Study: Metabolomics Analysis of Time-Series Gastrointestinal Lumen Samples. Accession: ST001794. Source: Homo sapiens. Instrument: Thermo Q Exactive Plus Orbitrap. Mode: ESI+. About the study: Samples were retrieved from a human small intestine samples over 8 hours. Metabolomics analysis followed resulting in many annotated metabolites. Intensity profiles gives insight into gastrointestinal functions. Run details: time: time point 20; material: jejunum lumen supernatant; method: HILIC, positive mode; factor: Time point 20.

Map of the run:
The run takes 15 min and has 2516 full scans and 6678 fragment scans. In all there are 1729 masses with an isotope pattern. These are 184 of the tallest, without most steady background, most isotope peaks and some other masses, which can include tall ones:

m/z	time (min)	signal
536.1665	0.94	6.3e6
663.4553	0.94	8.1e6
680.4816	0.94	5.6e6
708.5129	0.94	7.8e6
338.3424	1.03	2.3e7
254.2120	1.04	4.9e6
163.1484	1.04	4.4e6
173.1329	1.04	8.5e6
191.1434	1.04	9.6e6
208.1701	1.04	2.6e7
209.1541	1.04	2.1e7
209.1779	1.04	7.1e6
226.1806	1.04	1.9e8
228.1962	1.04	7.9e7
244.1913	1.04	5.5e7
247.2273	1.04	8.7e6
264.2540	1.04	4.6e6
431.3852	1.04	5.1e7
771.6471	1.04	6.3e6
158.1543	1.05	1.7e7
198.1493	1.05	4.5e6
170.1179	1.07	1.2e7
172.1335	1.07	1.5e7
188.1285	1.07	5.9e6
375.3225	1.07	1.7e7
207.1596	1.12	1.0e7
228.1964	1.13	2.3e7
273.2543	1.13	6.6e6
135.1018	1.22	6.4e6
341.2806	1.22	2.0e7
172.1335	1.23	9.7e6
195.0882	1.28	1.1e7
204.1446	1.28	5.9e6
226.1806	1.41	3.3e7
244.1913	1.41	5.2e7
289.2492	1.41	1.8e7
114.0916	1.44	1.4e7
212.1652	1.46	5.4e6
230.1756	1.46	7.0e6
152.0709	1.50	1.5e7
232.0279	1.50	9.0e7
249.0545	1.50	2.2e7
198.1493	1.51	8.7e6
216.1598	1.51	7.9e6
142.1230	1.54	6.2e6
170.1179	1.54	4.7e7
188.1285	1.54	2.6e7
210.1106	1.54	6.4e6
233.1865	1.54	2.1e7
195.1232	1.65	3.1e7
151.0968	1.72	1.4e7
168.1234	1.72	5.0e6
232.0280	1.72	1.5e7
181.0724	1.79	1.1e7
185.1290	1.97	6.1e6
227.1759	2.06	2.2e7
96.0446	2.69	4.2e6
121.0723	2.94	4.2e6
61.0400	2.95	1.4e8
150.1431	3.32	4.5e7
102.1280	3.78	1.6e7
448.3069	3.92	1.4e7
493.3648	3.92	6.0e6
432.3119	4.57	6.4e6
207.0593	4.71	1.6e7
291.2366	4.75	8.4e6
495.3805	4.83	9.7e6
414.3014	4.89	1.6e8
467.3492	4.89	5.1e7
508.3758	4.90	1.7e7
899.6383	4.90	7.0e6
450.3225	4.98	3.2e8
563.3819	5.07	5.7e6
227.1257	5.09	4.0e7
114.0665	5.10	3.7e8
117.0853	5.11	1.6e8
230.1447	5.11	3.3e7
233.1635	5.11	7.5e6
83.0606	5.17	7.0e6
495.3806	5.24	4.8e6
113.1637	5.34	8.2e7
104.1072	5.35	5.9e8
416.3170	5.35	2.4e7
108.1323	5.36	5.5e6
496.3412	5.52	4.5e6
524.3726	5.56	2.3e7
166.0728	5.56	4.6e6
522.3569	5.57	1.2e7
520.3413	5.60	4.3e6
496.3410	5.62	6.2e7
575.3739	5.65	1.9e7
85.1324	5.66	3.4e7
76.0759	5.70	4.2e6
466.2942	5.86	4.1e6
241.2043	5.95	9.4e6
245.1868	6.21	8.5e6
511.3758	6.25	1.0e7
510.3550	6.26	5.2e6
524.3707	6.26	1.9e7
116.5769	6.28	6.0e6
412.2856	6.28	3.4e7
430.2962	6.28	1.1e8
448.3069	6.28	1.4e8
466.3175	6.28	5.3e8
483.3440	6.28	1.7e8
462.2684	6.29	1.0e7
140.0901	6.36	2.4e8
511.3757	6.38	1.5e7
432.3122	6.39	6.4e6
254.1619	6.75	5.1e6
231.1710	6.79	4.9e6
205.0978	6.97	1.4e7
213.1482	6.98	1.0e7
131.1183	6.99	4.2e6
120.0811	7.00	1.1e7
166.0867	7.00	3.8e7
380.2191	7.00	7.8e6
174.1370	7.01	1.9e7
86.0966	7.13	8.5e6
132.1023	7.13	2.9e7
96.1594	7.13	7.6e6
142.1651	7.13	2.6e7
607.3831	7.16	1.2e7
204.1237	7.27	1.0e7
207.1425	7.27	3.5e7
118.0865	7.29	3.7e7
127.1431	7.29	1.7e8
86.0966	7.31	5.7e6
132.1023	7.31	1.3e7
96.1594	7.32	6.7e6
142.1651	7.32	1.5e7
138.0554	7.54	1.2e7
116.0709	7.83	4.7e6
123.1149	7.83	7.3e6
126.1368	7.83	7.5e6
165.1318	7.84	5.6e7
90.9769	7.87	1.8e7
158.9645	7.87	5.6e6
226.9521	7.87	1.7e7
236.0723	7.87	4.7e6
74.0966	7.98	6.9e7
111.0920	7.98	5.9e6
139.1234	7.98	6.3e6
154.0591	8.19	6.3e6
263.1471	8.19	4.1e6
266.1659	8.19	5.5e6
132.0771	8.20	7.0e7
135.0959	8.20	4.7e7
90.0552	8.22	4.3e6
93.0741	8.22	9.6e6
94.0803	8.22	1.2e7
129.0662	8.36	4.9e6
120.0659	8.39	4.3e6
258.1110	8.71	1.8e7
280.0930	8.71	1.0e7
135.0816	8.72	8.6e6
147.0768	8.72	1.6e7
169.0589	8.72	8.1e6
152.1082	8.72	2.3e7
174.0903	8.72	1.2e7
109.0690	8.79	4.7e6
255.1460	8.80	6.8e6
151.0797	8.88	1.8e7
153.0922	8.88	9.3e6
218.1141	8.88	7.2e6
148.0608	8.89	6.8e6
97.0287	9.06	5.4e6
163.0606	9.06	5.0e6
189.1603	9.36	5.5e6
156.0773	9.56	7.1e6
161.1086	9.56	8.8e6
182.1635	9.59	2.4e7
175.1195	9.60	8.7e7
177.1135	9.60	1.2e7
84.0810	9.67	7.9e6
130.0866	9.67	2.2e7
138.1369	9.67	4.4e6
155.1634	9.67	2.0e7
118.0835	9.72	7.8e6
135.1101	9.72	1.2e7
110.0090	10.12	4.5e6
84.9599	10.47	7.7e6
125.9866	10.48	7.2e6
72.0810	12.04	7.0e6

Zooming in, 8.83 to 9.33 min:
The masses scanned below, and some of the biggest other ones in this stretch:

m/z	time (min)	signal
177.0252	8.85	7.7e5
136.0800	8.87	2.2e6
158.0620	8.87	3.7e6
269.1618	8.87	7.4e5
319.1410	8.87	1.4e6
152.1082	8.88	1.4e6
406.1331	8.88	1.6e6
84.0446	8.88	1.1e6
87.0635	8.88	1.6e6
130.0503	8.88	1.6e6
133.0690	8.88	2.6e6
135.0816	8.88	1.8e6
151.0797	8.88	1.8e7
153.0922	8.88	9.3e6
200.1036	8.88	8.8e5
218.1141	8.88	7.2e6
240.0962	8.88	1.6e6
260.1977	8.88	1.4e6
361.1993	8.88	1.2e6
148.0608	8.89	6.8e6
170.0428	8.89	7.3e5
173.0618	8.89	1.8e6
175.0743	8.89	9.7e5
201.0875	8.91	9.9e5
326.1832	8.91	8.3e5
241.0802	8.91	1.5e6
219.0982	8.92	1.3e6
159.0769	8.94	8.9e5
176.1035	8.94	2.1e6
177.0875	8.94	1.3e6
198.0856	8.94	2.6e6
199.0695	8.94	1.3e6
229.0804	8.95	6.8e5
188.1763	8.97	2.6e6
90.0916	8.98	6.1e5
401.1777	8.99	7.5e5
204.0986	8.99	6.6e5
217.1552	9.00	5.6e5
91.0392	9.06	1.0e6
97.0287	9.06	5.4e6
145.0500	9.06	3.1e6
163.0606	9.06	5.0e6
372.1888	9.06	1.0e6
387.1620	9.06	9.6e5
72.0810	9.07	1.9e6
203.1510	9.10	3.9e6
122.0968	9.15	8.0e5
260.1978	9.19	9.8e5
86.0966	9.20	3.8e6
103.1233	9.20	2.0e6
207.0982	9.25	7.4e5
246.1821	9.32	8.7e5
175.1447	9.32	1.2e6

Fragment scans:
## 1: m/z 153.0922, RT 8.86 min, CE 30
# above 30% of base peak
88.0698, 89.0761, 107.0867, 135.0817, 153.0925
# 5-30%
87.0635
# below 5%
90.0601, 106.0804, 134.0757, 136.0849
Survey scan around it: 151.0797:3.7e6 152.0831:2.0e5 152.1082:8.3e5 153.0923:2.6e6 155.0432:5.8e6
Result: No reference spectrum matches. No formula scored well. Mass differences fit H2O to 135.0817, CH2O2 to 107.0867, CH2O2 + H2O to 89.0761.

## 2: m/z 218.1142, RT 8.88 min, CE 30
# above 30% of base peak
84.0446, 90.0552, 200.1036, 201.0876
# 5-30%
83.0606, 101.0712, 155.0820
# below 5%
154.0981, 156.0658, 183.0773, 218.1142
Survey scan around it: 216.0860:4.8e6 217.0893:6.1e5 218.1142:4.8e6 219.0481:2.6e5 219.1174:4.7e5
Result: [M+H]+ of C8H15N3O4; a weak lead is H-Gln-Ala-OH, CC(NC(=O)C(N)CCC(N)=O)C(=O)O or something close to it. Class: Carboxylic acids and derivatives.
Annotated peaks: 83.0606 C4H7N2+ loss of C4H9NO4; 84.0446 C4H6NO+ loss of C4H10N2O3; 90.0552 C3H8NO2+ loss of C5H8N2O2; 101.0712 C4H9N2O+ loss of C4H7NO3; 154.0981 C7H12N3O+ loss of CH2O2 + H2O; 155.0820 C7H11N2O2+ loss of CH5NO2; 183.0773 C8H11N2O3+ loss of H2O + NH3; 200.1036 C8H14N3O3+ loss of H2O; 201.0876 C8H13N2O4+ loss of NH3; 218.1142 precursor

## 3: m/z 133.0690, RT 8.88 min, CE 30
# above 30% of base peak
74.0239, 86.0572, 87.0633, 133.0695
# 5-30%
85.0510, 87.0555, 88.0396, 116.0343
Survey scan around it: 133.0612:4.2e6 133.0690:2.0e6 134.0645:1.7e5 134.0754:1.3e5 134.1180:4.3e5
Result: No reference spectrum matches. No formula scored well. Mass differences fit CH2O2 to 87.0633. The spectrum may be mixed.

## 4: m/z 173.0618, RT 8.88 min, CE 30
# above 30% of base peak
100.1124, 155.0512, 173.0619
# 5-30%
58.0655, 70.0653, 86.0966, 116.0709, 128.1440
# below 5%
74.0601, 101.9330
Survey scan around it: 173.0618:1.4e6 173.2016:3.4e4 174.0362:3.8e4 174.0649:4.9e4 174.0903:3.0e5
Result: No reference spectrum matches. No formula scored well. Mass differences fit H2O to 155.0512.

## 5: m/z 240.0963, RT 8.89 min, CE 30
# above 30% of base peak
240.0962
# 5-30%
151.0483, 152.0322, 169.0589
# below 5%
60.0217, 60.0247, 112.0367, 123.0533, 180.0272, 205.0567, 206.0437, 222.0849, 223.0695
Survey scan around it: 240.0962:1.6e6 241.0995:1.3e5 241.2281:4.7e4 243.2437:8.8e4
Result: Comes out with scan 2, and the two masses fit one molecule, C8H15N3O4, as [M+H]+ there and [M+Na]+ here. Without that clue: Alanyl-l-glutamine, CC(N)C(=O)NC(CCC(N)=O)C(=O)O or a close isomer (C8H15N3O4, [M+Na]+). Class: Carboxylic acids and derivatives.
Annotated peaks: 123.0533 C4H8N2NaO+ loss of C4H7NO3; 151.0483 C5H8N2NaO2+ loss of C3H7NO2; 152.0322 C5H7NNaO3+ loss of C3H8N2O; 169.0589 C5H10N2NaO3+ loss of C3H5NO; 180.0272 C6H7NNaO4+ loss of C2H8N2; 222.0849 C8H13N3NaO3+ loss of H2O; 223.0695 C8H12N2NaO4+ loss of NH3; 240.0962 precursor

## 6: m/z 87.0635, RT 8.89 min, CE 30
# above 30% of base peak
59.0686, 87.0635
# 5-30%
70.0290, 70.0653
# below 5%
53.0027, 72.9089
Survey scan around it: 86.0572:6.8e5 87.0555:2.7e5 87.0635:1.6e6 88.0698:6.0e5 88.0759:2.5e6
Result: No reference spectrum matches. No formula scored well. Mass differences fit CO to 59.0686.

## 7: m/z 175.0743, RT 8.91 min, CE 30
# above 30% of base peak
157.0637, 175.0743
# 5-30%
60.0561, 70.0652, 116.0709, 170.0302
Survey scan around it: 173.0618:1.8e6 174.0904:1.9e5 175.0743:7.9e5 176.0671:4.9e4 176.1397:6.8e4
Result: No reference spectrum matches. No formula scored well. Mass differences fit H2O to 157.0637. By mass alone: 70.0652 C4H8N+. Possible markers: 70.0652 (proline immonium).

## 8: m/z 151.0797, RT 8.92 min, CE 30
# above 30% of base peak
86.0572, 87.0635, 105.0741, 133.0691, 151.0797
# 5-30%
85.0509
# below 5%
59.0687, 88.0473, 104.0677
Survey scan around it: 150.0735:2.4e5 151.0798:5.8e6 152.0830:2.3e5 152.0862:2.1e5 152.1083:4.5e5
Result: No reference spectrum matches. No formula scored well. Mass differences fit H2O to 133.0691, CH2O2 to 105.0741, CH2O2 + H2O to 87.0635.

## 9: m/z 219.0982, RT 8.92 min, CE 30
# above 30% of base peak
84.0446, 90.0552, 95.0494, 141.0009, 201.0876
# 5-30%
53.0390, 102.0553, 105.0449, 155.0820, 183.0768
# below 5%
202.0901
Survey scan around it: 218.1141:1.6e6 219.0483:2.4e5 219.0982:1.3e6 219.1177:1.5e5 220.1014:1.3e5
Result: [M+H]+ of C8H14N2O5; probably r-glutamyl alanine, CC(NC(=O)C(N)CCC(=O)O)C(=O)O or a near isomer. Class: Carboxylic acids and derivatives.
Annotated peaks: 53.0390 C4H5+ loss of C4H10N2O5; 84.0446 C4H6NO+ loss of C4H9NO4; 90.0552 C3H8NO2+ loss of C5H7NO3; 95.0494 C6H7O+ loss of C2H8N2O4; 102.0553 C4H8NO2+ loss of C4H7NO3; 105.0449 C6H5N2+; 155.0820 C7H11N2O2+ loss of CH2O2 + H2O; 183.0768 C8H11N2O3+ loss of 2 H2O; 201.0876 C8H13N2O4+ loss of H2O

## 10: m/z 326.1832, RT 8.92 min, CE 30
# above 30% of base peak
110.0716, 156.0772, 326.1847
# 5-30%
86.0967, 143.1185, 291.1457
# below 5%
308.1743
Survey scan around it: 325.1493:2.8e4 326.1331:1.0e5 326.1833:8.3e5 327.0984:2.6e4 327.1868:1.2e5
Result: [M+H]+ of C14H23N5O4; a weak lead is CCC(C)C(NC(=O)CN)C(=O)NC(Cc1cnc[nH]1)C(=O)O or something close to it. Class: Polypeptides.
Ranked candidates for C14H23N5O4 [M+H]+: CCC(C)C(NC(=O)CN)C(=O)NC(Cc1cnc[nH]1)C(=O)O: 0.38; CC(C)CC(NC(=O)CN)C(=O)NC(Cc1cnc[nH]1)C(=O)O: 0.05; other: 0.57
Annotated peaks: 86.0967 C5H12N+; 110.0716 C5H8N3+; 143.1185 C7H15N2O+ loss of C7H9N3O3; 156.0772 C6H10N3O2+ loss of C8H14N2O2; 291.1457 C14H19N4O3+ loss of H2O + NH3; 326.1847 precursor

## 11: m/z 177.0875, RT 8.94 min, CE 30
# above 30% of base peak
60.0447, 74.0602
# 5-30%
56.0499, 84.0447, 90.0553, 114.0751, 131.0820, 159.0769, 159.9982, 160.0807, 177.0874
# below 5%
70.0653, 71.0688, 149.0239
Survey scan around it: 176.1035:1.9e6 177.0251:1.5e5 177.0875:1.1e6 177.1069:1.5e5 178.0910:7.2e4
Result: [M+H]+ of C6H12N2O4; a weak lead is H-ser-ala-oh, CC(NC(=O)C(N)CO)C(=O)O or something close to it. Class: Carboxylic acids and derivatives.
Annotated peaks: 56.0499 C3H6N+ loss of C3H7NO4; 60.0447 C2H6NO+ loss of C4H7NO3; 74.0602 C3H8NO+ loss of C3H5NO3; 84.0447 C4H6NO+ loss of C2H7NO3; 90.0553 C3H8NO2+ loss of C3H5NO2; 131.0820 C5H11N2O2+ loss of CH2O2; 159.0769 C6H11N2O3+ loss of H2O; 177.0874 precursor

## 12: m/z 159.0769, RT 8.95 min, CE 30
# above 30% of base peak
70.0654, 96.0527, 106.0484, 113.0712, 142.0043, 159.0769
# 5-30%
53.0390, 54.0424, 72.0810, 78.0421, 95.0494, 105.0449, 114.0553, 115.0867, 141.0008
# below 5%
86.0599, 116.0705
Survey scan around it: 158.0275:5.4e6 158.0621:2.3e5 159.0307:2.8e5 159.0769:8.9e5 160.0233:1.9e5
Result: Comes out with scan 11, which has this ion among its fragments, so it may be a piece broken off in the ion source. Going by this scan only: Likely formula C6H10N2O3 ([M+H]+, ion C6H11N2O3+).

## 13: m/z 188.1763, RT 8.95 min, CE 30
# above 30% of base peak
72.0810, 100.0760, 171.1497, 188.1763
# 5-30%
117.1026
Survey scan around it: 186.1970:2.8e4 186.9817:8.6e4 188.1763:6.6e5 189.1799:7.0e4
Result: [M+H]+ of C9H21N3O; best candidate, uncertain: N1-Acetylspermidine, CC(=O)NCCCNCCCCN. Class: Carboximidic acids and derivatives.
Ranked candidates for C9H21N3O [M+H]+: N1-Acetylspermidine, CC(=O)NCCCNCCCCN: 0.52; N8-Acetylspermidine, CC(=O)NCCCCNCCCN: 0.06; other: 0.42
Annotated peaks: 72.0810 C4H10N+ loss of C5H12N2O; 100.0760 C5H10NO+ loss of C4H12N2; 117.1026 C5H13N2O+ loss of C4H9N; 171.1497 C9H19N2O+ loss of NH3; 188.1763 precursor

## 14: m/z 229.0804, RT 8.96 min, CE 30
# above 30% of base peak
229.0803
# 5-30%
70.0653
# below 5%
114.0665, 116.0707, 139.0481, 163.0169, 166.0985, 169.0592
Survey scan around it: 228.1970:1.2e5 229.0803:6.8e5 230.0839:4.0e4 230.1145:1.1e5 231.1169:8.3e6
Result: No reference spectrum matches. No formula scored well. Mass differences fit C2H4O2 to 169.0592. By mass alone: 116.0707 C5H10NO2+, 70.0653 C4H8N+. Possible markers: 70.0653 (proline immonium).

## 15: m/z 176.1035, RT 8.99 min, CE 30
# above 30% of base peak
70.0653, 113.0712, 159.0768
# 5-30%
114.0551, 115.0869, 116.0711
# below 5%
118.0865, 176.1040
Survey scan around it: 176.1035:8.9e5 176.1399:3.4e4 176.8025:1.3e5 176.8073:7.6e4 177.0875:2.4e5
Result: Neutral formula C6H13N3O3 ([M+H]+); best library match Citrulline, SMILES NC(=O)NCCCC(N)C(=O)O. Class: Organic acids and derivatives > Carboxylic acids and derivatives.
Annotated peaks: 70.0653 C4H8N+ loss of C2H6N2O3; 113.0712 C5H9N2O+ loss of CH5NO2; 114.0551 C5H8NO2+ loss of CH6N2O; 115.0869 C5H11N2O+ loss of CH3NO2; 116.0711 C5H10NO2+ (piece *CCCC(N)C(=O)O); 118.0865 C5H12NO2+ (piece *CCCC(N)C(=O)O); 159.0768 C6H11N2O3+ loss of NH3; 176.1040 precursor

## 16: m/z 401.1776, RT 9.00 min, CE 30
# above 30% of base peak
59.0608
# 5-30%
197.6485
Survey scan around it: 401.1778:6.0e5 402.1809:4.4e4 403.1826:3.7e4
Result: Tentative composition C14H29N2O11+.
Annotated peaks: 59.0608 C2H7N2+

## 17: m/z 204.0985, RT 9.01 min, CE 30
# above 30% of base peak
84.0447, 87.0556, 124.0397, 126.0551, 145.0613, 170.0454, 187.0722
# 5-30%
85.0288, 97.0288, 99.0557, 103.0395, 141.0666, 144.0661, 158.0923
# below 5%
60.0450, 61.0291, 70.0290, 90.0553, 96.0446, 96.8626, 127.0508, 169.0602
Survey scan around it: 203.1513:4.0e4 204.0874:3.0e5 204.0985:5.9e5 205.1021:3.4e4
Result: [M+H]+ of C7H13N3O4; probably Asn-Ala, CC(NC(=O)C(N)CC(N)=O)C(=O)O or a near isomer. Class: Carboxylic acids and derivatives.
Annotated peaks: 84.0447 C4H6NO+ loss of C3H8N2O3; 85.0288 C4H5O2+ loss of C3H9N3O2; 87.0556 C3H7N2O+ loss of C4H7NO3; 90.0553 C3H8NO2+ loss of C4H6N2O2; 97.0288 C5H5O2+ loss of C2H9N3O2; 99.0557 C4H7N2O+ loss of C3H7NO3; 103.0395 C4H7O3+ loss of C3H7N3O; 124.0397 C6H6NO2+; 126.0551 C6H8NO2+ loss of CH6N2O2; 141.0666 C6H9N2O2+ loss of CH5NO2; 144.0661 C6H10NO3+ loss of CH4N2O; 145.0613 C5H9N2O3+ loss of C2H5NO; 158.0923 C6H12N3O2+ loss of CH2O2; 187.0722 C7H11N2O4+ loss of NH3

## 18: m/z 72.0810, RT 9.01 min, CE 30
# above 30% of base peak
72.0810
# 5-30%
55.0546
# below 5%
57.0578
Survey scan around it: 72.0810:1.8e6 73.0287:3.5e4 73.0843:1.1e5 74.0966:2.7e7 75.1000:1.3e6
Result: Ion formula C4H10N+; adduct and structure open. Possibly formed in the source.
Annotated peaks: 55.0546 C4H7+ loss of NH3; 72.0810 precursor

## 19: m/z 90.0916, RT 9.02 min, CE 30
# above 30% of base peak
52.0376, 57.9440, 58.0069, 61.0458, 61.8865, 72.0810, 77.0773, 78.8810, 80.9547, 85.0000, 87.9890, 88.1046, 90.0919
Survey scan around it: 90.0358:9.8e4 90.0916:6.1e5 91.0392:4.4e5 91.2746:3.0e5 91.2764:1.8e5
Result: Tentative composition C4H12NO+. Much of the strong signal is not assigned to this ion.

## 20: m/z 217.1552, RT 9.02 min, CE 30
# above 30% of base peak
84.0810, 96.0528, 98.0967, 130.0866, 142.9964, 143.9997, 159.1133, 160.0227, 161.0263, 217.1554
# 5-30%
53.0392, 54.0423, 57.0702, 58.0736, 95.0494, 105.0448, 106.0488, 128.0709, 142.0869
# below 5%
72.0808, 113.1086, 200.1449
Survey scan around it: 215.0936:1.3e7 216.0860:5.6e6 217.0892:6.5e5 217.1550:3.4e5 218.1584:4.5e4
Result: Likely formula C10H20N2O3 ([M+H]+, ion C10H21N2O3+). The spectrum may be mixed.

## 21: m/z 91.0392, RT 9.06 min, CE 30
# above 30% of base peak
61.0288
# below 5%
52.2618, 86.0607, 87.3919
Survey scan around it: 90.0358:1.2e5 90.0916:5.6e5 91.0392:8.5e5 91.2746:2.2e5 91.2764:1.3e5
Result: Likely formula C3H6O3 ([M+H]+, ion C3H7O3+). A better scan would help confirm this.
Ranked candidates for C3H6O3 [M+H]+: Dihydroxyacetone, O=C(CO)CO: 0.43; Methoxyacetic acid, COCC(=O)O: 0.05; 2-methyl-1,3-dioxetan-2-ol, CC1(O)OCO1: 0.04; other: 0.48
Annotated peaks: 61.0288 C2H5O2+ loss of CH2O

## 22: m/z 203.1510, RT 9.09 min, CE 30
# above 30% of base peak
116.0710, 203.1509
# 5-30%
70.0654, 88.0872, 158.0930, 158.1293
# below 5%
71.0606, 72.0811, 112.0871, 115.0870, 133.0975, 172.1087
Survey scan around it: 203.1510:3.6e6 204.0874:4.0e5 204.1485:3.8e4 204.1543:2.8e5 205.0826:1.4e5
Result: [M+H]+ of C8H18N4O2; best candidate, uncertain: Symmetric dimethylarginine, CN=C(NC)NCCCC(N)C(=O)O. Class: Carboxylic acids and derivatives.
Ranked candidates for C8H18N4O2 [M+H]+: Symmetric dimethylarginine, CN=C(NC)NCCCC(N)C(=O)O: 0.53; N,N-dimethylarginine, [H]N=C(NCCCC(N)C(=O)O)N(C)C: 0.12; other: 0.35
Annotated peaks: 70.0654 C4H8N+ loss of C4H11N3O2; 71.0606 C3H7N2+ loss of C5H12N2O2; 72.0811 C4H10N+ loss of C4H9N3O2; 88.0872 C3H10N3+ loss of C5H9NO2; 115.0870 C5H11N2O+ loss of C3H8N2O; 116.0710 C5H10NO2+ loss of C3H9N3; 133.0975 C5H13N2O2+ loss of C3H6N2; 158.0930 C6H12N3O2+ loss of C2H7N; 158.1293 C7H16N3O+ loss of CH3NO; 172.1087 C7H14N3O2+ loss of CH5N; 203.1509 precursor

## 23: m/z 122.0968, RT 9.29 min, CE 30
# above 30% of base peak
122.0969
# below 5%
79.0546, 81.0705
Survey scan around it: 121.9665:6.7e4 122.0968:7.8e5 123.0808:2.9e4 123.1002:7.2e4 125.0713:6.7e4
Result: Ion formula C8H12N+; adduct and structure open. A better scan would help confirm this.
Annotated peaks: 79.0546 C6H7+ loss of C2H5N; 81.0705 C6H9+ loss of C2H3N; 122.0969 precursor

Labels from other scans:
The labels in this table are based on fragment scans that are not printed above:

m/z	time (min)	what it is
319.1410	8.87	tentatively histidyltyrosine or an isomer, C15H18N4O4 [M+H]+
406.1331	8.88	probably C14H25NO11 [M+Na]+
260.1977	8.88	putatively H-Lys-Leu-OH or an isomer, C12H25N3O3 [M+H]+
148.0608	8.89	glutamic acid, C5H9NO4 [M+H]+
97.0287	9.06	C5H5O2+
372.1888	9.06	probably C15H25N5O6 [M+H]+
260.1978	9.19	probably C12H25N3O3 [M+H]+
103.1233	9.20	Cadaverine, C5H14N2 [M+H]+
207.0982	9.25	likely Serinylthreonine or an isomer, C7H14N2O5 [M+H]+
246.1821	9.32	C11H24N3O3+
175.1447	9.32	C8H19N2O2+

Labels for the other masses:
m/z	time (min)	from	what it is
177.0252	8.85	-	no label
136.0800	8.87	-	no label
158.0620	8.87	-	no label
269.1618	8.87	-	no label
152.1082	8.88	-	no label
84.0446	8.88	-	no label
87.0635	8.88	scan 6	no label
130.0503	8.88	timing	probably [M+H-H2O]+ of the molecule that gives 148.0608 (glutamic acid)
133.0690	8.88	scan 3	no label
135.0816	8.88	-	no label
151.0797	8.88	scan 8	no label
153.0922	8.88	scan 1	no label
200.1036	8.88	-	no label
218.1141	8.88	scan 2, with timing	tentatively H-Gln-Ala-OH or an isomer, C8H15N3O4 [M+H]+, though it may just be [M+H]+ of the molecule that gives 240.0962 (Alanyl-l-glutamine or an isomer)
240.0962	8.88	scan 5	Alanyl-l-glutamine or an isomer, C8H15N3O4 [M+Na]+
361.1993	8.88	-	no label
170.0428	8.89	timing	probably [M+Na]+ of the molecule that gives 148.0608 (glutamic acid)
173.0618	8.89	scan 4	no label
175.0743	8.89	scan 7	no label
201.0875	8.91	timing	probably [M+H-H2O]+ of the molecule that gives 219.0982 (likely r-glutamyl alanine or an isomer)
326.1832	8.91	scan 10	tentatively CCC(C)C(NC(=O)CN)C(=O)NC(Cc1cnc[nH]1)C(=O)O or an isomer, C14H23N5O4 [M+H]+
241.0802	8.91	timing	probably [M+Na]+ of the molecule that gives 219.0982 (likely r-glutamyl alanine or an isomer)
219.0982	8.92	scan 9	likely r-glutamyl alanine or an isomer, C8H14N2O5 [M+H]+
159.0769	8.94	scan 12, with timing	probably [M+H-NH3]+ of the molecule that gives 176.1035 (putatively Citrulline)
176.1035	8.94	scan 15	putatively Citrulline, C6H13N3O3 [M+H]+
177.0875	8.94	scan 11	tentatively H-ser-ala-oh or an isomer, C6H12N2O4 [M+H]+
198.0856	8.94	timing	probably [M+Na]+ of the molecule that gives 176.1035 (putatively Citrulline)
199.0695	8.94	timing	probably [M+Na]+ of the molecule that gives 177.0875 (tentatively H-ser-ala-oh or an isomer)
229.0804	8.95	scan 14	no label
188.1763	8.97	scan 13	tentatively N1-Acetylspermidine, C9H21N3O [M+H]+
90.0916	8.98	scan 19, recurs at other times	tentatively C4H12NO+ (the spectrum may be mixed) (perhaps background, or a peak's tail)
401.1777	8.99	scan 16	tentatively C14H29N2O11+
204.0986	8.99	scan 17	likely Asn-Ala or an isomer, C7H13N3O4 [M+H]+
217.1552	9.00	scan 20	probably C10H20N2O3 [M+H]+ (the spectrum may be mixed)
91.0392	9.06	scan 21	probably C3H6O3 [M+H]+
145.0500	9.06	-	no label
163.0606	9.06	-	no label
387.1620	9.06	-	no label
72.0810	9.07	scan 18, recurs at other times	C4H10N+ (perhaps background, or a peak's tail)
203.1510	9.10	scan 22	tentatively Symmetric dimethylarginine, C8H18N4O2 [M+H]+
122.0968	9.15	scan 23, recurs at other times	probably C8H12N+ (perhaps background, or a peak's tail)
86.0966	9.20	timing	probably [M+H-NH3]+ of the molecule that gives 103.1233 (Cadaverine)

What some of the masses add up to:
- At 8.89 min, 3 masses probably come from one molecule, glutamic acid (C5H9NO4): 148.0608 [M+H]+, 170.0428 [M+Na]+ and 130.0503 [M+H-H2O]+.
- At 8.92 min, 3 masses probably come from one molecule, likely r-glutamyl alanine or an isomer (C8H14N2O5): 219.0982 [M+H]+, 241.0802 [M+Na]+ and 201.0875 [M+H-H2O]+.
- At 8.94 min, 3 masses probably come from one molecule, putatively Citrulline (C6H13N3O3): 176.1035 [M+H]+, 198.0856 [M+Na]+ and 159.0769 [M+H-NH3]+.
- At 8.94 min, 2 masses probably come from one molecule, tentatively H-ser-ala-oh or an isomer (C6H12N2O4): 177.0875 [M+H]+ and 199.0695 [M+Na]+.
- At 9.20 min, 2 masses probably come from one molecule, Cadaverine (C5H14N2): 103.1233 [M+H]+ and 86.0966 [M+H-NH3]+.